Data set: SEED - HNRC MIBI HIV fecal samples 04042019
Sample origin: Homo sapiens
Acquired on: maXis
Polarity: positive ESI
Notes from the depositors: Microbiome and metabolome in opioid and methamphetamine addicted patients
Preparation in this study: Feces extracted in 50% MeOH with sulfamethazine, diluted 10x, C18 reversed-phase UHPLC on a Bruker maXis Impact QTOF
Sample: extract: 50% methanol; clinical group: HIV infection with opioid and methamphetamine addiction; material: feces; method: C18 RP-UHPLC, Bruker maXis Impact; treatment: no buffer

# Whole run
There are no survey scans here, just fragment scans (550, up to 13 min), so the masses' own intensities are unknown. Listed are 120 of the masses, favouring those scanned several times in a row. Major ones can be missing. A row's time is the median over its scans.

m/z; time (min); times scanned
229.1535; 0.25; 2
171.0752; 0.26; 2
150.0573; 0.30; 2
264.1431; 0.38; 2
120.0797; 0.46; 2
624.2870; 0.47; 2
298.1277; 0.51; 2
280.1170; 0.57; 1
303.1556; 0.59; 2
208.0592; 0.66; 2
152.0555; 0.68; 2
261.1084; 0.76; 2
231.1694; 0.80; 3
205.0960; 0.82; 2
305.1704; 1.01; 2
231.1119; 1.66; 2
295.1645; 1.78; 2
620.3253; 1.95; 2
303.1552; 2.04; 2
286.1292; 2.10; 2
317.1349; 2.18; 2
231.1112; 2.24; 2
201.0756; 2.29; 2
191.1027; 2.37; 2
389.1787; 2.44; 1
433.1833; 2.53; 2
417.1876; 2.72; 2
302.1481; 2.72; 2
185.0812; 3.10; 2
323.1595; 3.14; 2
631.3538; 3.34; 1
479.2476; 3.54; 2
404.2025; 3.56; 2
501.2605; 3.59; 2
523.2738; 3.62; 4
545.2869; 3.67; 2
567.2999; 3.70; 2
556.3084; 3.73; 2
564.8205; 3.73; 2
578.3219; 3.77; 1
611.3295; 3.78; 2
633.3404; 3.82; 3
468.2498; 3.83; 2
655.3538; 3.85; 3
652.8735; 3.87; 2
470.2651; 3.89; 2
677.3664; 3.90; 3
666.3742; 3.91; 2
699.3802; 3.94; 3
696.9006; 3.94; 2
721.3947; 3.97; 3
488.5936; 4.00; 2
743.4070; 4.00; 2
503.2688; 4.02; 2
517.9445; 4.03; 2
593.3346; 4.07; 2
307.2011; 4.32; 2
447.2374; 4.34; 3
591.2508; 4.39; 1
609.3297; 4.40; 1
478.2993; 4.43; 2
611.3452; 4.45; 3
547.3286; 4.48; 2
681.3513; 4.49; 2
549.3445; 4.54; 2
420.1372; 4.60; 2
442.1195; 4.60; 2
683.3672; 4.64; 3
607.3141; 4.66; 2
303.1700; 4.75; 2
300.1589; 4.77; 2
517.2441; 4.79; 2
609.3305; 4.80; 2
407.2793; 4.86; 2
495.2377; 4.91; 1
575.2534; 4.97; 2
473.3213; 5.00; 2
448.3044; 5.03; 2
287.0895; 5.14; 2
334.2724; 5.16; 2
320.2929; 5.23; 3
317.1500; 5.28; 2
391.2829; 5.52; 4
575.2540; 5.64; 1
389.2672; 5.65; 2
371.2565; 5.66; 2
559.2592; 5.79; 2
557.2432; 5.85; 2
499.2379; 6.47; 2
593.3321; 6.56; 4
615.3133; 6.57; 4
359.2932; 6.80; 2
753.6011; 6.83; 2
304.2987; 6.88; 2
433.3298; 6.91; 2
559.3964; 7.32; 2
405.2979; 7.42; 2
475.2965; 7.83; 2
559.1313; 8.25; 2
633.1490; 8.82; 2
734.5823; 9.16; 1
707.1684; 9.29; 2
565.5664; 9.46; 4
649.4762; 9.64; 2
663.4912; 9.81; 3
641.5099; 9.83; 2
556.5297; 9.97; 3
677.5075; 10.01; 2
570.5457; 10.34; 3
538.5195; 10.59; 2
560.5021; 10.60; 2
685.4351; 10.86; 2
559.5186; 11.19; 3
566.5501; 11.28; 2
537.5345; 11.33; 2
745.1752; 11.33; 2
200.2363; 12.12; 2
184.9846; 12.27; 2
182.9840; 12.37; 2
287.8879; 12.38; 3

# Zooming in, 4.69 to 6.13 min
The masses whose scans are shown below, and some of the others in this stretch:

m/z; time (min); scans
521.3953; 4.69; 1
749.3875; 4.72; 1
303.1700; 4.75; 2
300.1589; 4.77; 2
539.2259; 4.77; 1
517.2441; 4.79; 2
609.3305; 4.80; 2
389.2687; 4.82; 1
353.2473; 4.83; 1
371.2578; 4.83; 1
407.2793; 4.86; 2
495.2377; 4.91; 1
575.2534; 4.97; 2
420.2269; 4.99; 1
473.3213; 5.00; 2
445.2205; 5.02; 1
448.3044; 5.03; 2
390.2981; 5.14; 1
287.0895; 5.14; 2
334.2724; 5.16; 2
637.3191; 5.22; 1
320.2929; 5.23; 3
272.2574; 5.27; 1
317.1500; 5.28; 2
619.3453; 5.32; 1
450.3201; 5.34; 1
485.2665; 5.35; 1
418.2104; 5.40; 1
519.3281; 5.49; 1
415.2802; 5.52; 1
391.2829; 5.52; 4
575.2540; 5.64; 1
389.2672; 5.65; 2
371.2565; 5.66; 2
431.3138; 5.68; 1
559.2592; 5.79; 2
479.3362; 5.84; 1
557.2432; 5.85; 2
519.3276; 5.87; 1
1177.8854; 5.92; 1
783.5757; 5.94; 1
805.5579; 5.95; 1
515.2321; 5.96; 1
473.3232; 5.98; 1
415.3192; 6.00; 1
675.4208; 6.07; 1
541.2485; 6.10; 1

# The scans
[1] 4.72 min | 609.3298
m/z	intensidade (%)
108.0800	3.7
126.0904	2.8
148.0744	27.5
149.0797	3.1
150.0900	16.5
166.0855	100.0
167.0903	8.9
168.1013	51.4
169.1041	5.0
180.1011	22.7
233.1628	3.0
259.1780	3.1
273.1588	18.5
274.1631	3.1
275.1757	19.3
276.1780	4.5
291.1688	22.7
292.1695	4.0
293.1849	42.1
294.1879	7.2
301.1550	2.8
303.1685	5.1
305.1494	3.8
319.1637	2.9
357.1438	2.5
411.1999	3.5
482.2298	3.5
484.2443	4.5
C33H45N4O7+; most likely C33H44N4O7 as [M+H]+. No structure assigned. Likely class: Tetrapyrroles and derivatives.
Annotated peaks:
148.0744 C9H10NO+
150.0900 C9H12NO+
166.0855 C9H12NO2+
168.1013 C9H14NO2+
180.1011 C10H14NO2+
291.1688 C16H23N2O3+
303.1685 C17H23N2O3+
Structure candidates for C33H44N4O7 [M+H]+, most likely first:
10% CCC1=C(C)C(Cc2[nH]c(Cc3[nH]c(CC4NC(=O)C(C)=C4CCO)c(C)c3CCC(=O)O)c(CCC(=O)O)c2C)NC1=O
90% something else

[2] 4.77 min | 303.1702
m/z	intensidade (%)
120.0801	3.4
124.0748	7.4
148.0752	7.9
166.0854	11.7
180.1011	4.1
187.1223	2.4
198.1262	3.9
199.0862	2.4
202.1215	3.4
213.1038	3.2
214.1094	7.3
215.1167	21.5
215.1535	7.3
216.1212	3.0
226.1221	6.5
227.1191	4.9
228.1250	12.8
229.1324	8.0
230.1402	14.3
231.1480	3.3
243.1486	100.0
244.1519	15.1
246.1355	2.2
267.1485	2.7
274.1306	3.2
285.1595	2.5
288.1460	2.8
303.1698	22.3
[M+H]+ of C17H22N2O3; a weak lead is CCC1=C(C)C(=O)NC1=Cc1[nH]c(C)c(CCC(=O)O)c1C or something close to it. Likely class: Tetrapyrroles and derivatives.
Annotated peaks:
124.0748 C7H10NO+
148.0752 C9H10NO+
166.0854 C9H12NO2+
180.1011 C10H14NO2+
215.1167 C13H15N2O+
215.1535 C14H19N2+
226.1221 C15H16NO+
229.1324 C14H17N2O+
243.1486 C15H19N2O+
303.1698 C17H23N2O3+ precursor
Structure candidates for C17H22N2O3 [M+H]+, most likely first:
20% CCC1=C(C)C(=O)NC1=Cc1[nH]c(C)c(CCC(=O)O)c1C
4% CCC1=C(CC)C(=Cc2[nH]cc(CCC(=O)O)c2C)NC1=O
3% CCC1=C(C)C(=O)NC1=Cc1cc(C)c(CCCC(=O)O)[nH]1
73% something else

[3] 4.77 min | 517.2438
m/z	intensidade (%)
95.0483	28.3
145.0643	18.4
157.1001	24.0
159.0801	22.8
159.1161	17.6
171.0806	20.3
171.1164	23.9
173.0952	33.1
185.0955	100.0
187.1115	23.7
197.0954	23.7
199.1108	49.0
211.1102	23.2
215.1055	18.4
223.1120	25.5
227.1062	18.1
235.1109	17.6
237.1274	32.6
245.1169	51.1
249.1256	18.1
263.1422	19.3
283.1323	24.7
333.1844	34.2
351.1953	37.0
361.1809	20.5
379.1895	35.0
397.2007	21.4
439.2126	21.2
C28H37O9+; most likely C28H36O9 as [M+H]+. No structure assigned.
Annotated peaks:
95.0483 C6H7O+
145.0643 C10H9O+
157.1001 C12H13+
159.0801 C11H11O+
159.1161 C12H15+
171.0806 C12H11O+
171.1164 C13H15+
173.0952 C12H13O+
185.0955 C13H13O+
187.1115 C13H15O+
197.0954 C14H13O+
199.1108 C14H15O+
211.1102 C15H15O+
215.1055 C14H15O2+
223.1120 C16H15O+
227.1062 C15H15O2+
235.1109 C17H15O+
237.1274 C17H17O+
245.1169 C15H17O3+
249.1256 C18H17O+
263.1422 C19H19O+
283.1323 C18H19O3+
333.1844 C23H25O2+
361.1809 C17H29O8+
397.2007 C24H29O5+
439.2126 C26H31O6+

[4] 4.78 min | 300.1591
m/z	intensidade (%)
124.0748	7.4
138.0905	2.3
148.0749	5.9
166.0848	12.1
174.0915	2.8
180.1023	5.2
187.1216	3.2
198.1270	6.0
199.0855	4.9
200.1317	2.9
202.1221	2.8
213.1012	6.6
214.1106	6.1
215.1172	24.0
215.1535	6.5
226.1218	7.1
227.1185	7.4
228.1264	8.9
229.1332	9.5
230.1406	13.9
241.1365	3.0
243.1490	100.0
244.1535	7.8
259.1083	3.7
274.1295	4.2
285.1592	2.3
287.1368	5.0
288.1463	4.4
Reads as calcium adduct ion (CaC12H26N3O3+).

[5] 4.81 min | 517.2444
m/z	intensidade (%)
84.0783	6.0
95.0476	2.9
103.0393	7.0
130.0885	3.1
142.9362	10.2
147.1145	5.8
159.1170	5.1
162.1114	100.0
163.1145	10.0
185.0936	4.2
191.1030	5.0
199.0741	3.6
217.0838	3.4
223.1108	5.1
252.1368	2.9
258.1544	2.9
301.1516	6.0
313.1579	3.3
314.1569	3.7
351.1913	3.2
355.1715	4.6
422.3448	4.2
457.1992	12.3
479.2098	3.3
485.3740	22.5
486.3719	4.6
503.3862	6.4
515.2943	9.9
Composition C28H37O9+; not identified further. A better scan would help confirm this. Much of the strong signal is not assigned to this ion.

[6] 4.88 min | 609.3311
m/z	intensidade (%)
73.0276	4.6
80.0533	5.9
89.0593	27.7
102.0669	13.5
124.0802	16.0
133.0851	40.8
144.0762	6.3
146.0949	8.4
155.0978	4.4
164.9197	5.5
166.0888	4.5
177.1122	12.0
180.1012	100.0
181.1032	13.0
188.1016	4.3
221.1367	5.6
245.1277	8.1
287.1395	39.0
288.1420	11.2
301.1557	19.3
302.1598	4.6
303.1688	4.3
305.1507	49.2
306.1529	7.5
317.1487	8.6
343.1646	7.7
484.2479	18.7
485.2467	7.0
C33H45N4O7+; most likely C33H44N4O7 as [M+H]+. No structure assigned. Likely class: Tetrapyrroles and derivatives.
Annotated peaks:
73.0276 C3H5O2+
144.0762 C5H10N3O2+
146.0949 C10H12N+
180.1012 C10H14NO2+
188.1016 C7H14N3O3+
245.1277 C14H17N2O2+
301.1557 C22H21O+
303.1688 C17H23N2O3+
305.1507 C21H21O2+
484.2479 C31H34NO4+
485.2467 C28H37O7+
Structure candidates for C33H44N4O7 [M+H]+, most likely first:
18% CCC1=C(C)C(Cc2[nH]c(Cc3[nH]c(CC4NC(=O)C(C)=C4CCO)c(C)c3CCC(=O)O)c(CCC(=O)O)c2C)NC1=O
4% CCC1=C(C)C(Cc2[nH]c(Cc3[nH]c(C=C4NC(=O)C(C)C4CC)c(C)c3CCC(=O)O)c(CCC(=O)O)c2CO)NC1=O
78% something else

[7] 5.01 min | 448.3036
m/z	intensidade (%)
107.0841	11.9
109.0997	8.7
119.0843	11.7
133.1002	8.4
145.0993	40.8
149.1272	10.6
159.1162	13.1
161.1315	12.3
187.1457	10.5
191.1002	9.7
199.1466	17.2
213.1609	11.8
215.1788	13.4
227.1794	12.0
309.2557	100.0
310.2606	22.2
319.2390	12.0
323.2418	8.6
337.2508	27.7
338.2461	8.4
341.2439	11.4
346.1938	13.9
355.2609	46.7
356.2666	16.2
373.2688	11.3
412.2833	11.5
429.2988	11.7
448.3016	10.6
Composition C26H42NO5+; not identified further. Likely class: Steroids and steroid derivatives.
Annotated peaks:
107.0841 C8H11+
109.0997 C8H13+
119.0843 C9H11+
133.1002 C10H13+
145.0993 C11H13+
159.1162 C12H15+
161.1315 C12H17+
187.1457 C14H19+
199.1466 C15H19+
213.1609 C16H21+
215.1788 C16H23+
227.1794 C17H23+
309.2557 C23H33+
319.2390 C24H31+
337.2508 C24H33O+
338.2461 C23H32NO+
341.2439 C23H33O2+
355.2609 C24H35O2+
373.2688 C24H37O3+
412.2833 C26H38NO3+
448.3016 C26H42NO5+ precursor

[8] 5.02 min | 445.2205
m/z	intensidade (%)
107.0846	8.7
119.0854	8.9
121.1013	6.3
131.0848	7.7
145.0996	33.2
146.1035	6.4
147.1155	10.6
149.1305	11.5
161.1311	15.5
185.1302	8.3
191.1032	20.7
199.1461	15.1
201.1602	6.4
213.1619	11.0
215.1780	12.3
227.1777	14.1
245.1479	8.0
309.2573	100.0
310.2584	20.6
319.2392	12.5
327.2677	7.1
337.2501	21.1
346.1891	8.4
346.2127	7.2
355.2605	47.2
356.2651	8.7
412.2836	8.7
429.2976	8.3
Low-mass fragments fit 131.0848 C10H11+, 121.1013 C9H13+, 119.0854 C9H11+. No confident formula. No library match.

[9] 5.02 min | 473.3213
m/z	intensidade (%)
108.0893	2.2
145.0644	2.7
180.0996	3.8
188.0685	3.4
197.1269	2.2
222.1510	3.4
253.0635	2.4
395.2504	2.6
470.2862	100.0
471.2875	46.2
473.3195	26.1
Composition C27H46NaO5+; not identified further. This ion alone may not settle the call. Much of the strong signal is not assigned to this ion.

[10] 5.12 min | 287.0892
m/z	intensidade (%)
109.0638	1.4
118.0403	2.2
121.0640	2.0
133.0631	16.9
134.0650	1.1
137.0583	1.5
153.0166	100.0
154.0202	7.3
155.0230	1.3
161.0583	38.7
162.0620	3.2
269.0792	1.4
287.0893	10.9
isosakuranetin, C16H14O5, [M+H]+, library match (level 2). SMILES COc1ccc(C2CC(=O)c3c(O)cc(O)cc3O2)cc1. (Phenylpropanoids and polyketides / Flavonoids).
Annotated peaks:
133.0631 C9H9O+
137.0583 C8H9O2+
153.0166 C7H5O4+
161.0583 C10H9O2+
269.0792 C16H13O4+
287.0893 C16H15O5+ precursor

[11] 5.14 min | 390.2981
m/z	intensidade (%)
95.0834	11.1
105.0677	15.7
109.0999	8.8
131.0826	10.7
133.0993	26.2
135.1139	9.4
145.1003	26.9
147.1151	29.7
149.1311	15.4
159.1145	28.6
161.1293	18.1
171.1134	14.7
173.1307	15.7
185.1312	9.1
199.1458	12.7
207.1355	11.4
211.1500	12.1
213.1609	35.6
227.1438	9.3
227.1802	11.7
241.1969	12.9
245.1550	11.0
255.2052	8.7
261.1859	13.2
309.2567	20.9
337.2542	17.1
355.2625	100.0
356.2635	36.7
Composition C24H40NO3+; not identified further. Likely class: Steroids and steroid derivatives.
Annotated peaks:
95.0834 C7H11+
105.0677 C8H9+
109.0999 C8H13+
133.0993 C10H13+
145.1003 C11H13+
147.1151 C11H15+
149.1311 C11H17+
159.1145 C12H15+
173.1307 C13H17+
185.1312 C14H17+
199.1458 C15H19+
207.1355 C13H19O2+
213.1609 C16H21+
309.2567 C23H33+
355.2625 C24H35O2+
Structure candidates, most likely first:
7% CC(CCC(=O)O)C1CCC2C3=CCC4CCCCC4(C)C3CC(=O)C21C as [M+NH4]+ (in silico)
3% CC(CCC(=O)O)C1CCC2C3CCC4CC(N)CCC4(C)C3CC(=O)C12C as [M+H]+ (in silico)
90% something else

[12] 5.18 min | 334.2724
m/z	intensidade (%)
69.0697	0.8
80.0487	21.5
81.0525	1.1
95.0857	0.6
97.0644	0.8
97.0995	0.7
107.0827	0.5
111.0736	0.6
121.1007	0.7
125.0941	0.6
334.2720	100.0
[M]+ of C21H36NO2; probably 16-pyridin-1-ium-1-ylhexadecanoic acid, O=C(O)CCCCCCCCCCCCCCC[n+]1ccccc1 or a near isomer.
Annotated peaks:
80.0487 C5H6N+
334.2720 C21H36NO2+ precursor

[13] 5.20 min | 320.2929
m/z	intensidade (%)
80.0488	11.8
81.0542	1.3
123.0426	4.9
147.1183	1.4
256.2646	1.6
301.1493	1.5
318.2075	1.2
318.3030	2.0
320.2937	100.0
Tentative composition C21H38NO+. A better scan would help confirm this.

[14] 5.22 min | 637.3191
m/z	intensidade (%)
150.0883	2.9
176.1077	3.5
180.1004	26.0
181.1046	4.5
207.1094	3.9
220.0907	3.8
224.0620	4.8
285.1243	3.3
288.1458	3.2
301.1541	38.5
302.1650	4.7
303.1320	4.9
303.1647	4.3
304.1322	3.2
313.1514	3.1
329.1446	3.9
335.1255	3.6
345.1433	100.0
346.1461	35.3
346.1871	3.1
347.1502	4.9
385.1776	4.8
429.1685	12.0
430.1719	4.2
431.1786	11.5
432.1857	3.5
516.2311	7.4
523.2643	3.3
Tentative composition C28H54KO13+. This ion alone may not settle the call.
Annotated peaks:
303.1320 C16H24KO3+

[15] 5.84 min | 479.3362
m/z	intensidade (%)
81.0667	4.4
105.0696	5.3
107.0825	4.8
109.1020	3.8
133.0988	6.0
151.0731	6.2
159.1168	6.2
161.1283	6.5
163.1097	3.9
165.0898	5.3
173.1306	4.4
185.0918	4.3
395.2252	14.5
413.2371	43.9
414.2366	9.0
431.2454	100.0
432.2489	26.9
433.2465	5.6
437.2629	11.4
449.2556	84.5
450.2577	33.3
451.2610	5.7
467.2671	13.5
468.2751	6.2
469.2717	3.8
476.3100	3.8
Tentative composition C28H47O6+. A better scan would help confirm this. Much of the strong signal is not assigned to this ion.

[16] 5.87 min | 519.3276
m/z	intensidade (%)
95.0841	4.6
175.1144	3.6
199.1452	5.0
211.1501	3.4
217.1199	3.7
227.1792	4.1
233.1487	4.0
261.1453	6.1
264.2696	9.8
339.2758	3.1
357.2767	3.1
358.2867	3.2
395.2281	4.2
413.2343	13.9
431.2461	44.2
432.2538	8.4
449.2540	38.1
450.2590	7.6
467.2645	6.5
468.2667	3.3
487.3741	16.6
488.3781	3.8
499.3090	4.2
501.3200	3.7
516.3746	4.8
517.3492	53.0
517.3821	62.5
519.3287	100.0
Tentative composition C30H47O7+. A better scan would help confirm this.

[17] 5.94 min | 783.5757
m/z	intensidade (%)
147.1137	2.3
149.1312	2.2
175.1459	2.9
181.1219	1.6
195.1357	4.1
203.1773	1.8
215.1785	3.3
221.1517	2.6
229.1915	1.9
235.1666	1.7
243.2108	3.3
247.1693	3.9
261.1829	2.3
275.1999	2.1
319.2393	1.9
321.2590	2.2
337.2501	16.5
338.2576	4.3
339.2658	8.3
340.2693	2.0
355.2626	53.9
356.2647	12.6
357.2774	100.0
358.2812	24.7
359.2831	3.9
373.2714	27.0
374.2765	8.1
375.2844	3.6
[M+H]+ of C48H78O8; a weak lead is CC(CCC(=O)O)C1CCC2C3C(O)CC4CC(OC(=O)CCC(C)C5CCC6C7C(O)CC8CC(O)CCC8(C)C7CC(O)C56C)CCC4(C)C3CCC12C or something close to it.
Annotated peaks:
195.1357 C12H19O2+
337.2501 C24H33O+
339.2658 C24H35O+
355.2626 C24H35O2+
357.2774 C24H37O2+
373.2714 C24H37O3+
Structure candidates for C48H78O8 [M+H]+, most likely first:
36% CC(CCC(=O)O)C1CCC2C3C(O)CC4CC(OC(=O)CCC(C)C5CCC6C7C(O)CC8CC(O)CCC8(C)C7CC(O)C56C)CCC4(C)C3CCC12C
10% CC(CCC(=O)OC1CCC2(C)C(C1)CC(O)C1C2CC(O)C2(C)C(C(C)CCC(=O)O)CCC12)C1CCC2C3CCC4CC(O)CCC4(C)C3CC(O)C12C
7% CC(CCC(=O)OC1CCC2(C)C(C1)CC(O)C1C2CC(O)C2(C)C(C(C)CCC(=O)O)CCC12)C1CCC2C3C(O)CC4CC(O)CCC4(C)C3CCC12C
47% something else

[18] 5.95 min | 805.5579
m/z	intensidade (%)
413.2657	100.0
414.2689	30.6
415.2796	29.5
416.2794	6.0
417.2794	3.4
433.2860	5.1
Comes out with scan 17, and the two masses fit one molecule, C48H78O8, as [M+H]+ there and [M+Na]+ here. [M+Na]+ of C48H78O8; a weak lead is CC(CCC(=O)O)C1CCC2C3C(O)CC4CC(OC(=O)CCC(C)C5CCC6C7C(O)CC8CC(O)CCC8(C)C7CC(O)C56C)CCC4(C)C3CCC12C or something close to it. This ion alone may not settle the call.

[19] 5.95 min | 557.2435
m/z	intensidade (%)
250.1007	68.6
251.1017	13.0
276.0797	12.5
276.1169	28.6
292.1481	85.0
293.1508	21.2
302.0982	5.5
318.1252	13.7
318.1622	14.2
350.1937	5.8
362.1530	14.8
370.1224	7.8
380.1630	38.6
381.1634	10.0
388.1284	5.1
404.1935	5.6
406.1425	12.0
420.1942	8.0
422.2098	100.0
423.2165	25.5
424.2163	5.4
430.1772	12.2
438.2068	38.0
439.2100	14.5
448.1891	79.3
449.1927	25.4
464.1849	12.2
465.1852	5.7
[M+H]+ of C33H33FN2O5; a weak lead is O-Hydroxyatorvastatin lactone, CC(C)c1c(C(=O)Nc2ccccc2O)c(-c2ccccc2)c(-c2ccc(F)cc2)n1CCC1CC(O)CC(=O)O1 or something close to it. Likely class: Pyrroles.
Annotated peaks:
250.1007 C17H13FN+
276.1169 C19H15FN+
292.1481 C20H19FN+
318.1622 C22H21FN+
350.1937 C19H28NO5+
370.1224 C24H17FNO2+
388.1284 C24H19FNO3+
465.1852 C31H26FO3+
Structure candidates for C33H33FN2O5 [M+H]+, most likely first:
14% O-Hydroxyatorvastatin lactone, CC(C)c1c(C(=O)Nc2ccccc2O)c(-c2ccccc2)c(-c2ccc(F)cc2)n1CCC1CC(O)CC(=O)O1
9% P-Hydroxyatorvastatin lactone, CC(C)c1c(C(=O)Nc2ccc(O)cc2)c(-c2ccccc2)c(-c2ccc(F)cc2)n1CCC1CC(O)CC(=O)O1
77% something else

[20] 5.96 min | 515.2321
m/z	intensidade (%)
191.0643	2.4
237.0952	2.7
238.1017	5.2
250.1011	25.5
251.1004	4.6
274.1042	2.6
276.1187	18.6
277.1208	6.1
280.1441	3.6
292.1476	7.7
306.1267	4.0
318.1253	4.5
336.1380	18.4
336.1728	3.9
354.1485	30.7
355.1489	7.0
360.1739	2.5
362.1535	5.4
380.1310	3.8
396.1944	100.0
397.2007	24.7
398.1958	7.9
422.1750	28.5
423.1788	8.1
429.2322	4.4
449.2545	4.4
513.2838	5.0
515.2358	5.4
[M+H]+ of C31H31FN2O4; best candidate, uncertain: CC(C)c1c(C(=O)Nc2ccccc2)c(-c2ccccc2)c(-c2ccc(F)cc2)n1CCC(O)CC(=O)O. Likely class: Pyrroles.
Annotated peaks:
238.1017 C16H13FN+
250.1011 C17H13FN+
251.1004 C12H15N2O4+
292.1476 C20H19FN+
429.2322 C28H30FN2O+
515.2358 C31H32FN2O4+ precursor
Structure candidates for C31H31FN2O4 [M+H]+, most likely first:
70% CC(C)c1c(C(=O)Nc2ccccc2)c(-c2ccccc2)c(-c2ccc(F)cc2)n1CCC(O)CC(=O)O
30% something else

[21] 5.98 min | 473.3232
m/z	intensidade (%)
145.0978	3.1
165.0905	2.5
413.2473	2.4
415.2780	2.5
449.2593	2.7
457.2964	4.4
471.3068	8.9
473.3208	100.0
Tentative composition C27H46NaO5+. A better scan would help confirm this.

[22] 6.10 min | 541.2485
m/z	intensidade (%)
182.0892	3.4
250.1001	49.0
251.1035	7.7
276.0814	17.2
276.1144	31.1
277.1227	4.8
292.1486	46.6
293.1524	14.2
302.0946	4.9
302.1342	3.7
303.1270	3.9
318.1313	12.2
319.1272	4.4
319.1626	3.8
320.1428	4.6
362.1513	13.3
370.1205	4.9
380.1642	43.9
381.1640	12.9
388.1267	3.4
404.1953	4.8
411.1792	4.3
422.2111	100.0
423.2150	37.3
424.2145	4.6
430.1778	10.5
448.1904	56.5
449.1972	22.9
Composition C33H34FN2O4+; not identified further. Likely class: Pyrroles.
Annotated peaks:
250.1001 C17H13FN+
276.1144 C19H15FN+
292.1486 C20H19FN+
319.1272 C21H19O3+
370.1205 C24H17FNO2+

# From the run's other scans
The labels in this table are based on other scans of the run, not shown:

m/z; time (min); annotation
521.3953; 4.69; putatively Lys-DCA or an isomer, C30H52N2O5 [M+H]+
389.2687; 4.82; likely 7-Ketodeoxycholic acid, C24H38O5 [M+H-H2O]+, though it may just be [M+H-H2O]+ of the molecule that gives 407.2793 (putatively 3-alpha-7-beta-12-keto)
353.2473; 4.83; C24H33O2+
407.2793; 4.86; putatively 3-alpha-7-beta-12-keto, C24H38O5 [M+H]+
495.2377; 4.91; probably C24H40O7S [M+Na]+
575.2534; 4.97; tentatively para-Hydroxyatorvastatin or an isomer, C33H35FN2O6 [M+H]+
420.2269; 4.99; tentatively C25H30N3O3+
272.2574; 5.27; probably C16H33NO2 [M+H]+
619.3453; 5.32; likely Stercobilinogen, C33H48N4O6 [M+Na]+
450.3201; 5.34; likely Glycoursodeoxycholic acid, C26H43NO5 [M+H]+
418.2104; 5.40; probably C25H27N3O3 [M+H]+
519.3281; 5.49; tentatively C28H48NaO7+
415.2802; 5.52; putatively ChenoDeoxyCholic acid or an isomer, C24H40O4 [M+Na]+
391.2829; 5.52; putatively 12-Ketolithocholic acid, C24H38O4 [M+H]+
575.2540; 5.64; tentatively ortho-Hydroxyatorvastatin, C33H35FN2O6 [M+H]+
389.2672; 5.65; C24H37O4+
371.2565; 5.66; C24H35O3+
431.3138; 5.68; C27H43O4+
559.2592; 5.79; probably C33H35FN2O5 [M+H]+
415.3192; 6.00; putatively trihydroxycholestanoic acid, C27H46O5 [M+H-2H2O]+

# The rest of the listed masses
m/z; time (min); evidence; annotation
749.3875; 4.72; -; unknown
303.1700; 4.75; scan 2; tentatively CCC1=C(C)C(=O)NC1=Cc1[nH]c(C)c(CCC(=O)O)c1C or an isomer, C17H22N2O3 [M+H]+
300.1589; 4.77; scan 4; probably a calcium adduct ion
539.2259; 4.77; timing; probably [M+Na]+ of the molecule that gives 517.2441 (C28H36O9)
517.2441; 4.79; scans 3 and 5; probably C28H36O9 [M+H]+
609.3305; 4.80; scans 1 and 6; probably C33H44N4O7 [M+H]+
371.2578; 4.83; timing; probably [M+H-2H2O]+ of the molecule that gives 407.2793 (putatively 3-alpha-7-beta-12-keto)
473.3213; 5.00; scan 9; probably C27H46NaO5+ (the spectrum may be mixed)
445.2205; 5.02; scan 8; unknown
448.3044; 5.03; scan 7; C26H42NO5+
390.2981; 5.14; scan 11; C24H40NO3+
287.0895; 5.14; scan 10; putatively isosakuranetin, C16H14O5 [M+H]+
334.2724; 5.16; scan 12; likely 16-pyridin-1-ium-1-ylhexadecanoic acid or an isomer, C21H36NO2 [M]+
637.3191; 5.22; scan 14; tentatively C28H54KO13+
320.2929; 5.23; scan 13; tentatively C21H38NO+
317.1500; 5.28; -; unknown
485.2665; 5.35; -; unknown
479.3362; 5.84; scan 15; tentatively C28H47O6+ (the spectrum may be mixed)
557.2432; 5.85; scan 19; tentatively O-Hydroxyatorvastatin lactone or an isomer, C33H33FN2O5 [M+H]+
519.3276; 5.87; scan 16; tentatively C30H47O7+
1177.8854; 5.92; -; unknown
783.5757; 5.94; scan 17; tentatively CC(CCC(=O)O)C1CCC2C3C(O)CC4CC(OC(=O)CCC(C)C5CCC6C7C(O)CC8CC(O)CCC8(C)C7CC(O)C56C)CCC4(C)C3CCC12C or an isomer, C48H78O8 [M+H]+
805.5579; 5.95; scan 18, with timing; probably [M+Na]+ of the molecule that gives 783.5757 (C48H78O8)
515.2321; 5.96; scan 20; tentatively CC(C)c1c(C(=O)Nc2ccccc2)c(-c2ccccc2)c(-c2ccc(F)cc2)n1CCC(O)CC(=O)O, C31H31FN2O4 [M+H]+
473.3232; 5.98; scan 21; tentatively C27H46NaO5+
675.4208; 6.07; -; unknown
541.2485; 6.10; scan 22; C33H34FN2O4+

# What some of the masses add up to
- At 4.79 min, 2 masses probably come from one molecule, C28H36O9: 517.2441 [M+H]+ and 539.2259 [M+Na]+.
- At 4.86 min, 2 masses probably come from one molecule, putatively 3-alpha-7-beta-12-keto (C24H38O5): 407.2793 [M+H]+ and 371.2578 [M+H-2H2O]+.
- At 5.94 min, 2 masses probably come from one molecule, tentatively CC(CCC(=O)O)C1CCC2C3C(O)CC4CC(OC(=O)CCC(C)C5CCC6C7C(O)CC8CC(O)CCC8(C)C7CC(O)C56C)CCC4(C)C3CCC12C or an isomer (C48H78O8): 783.5757 [M+H]+ and 805.5579 [M+Na]+.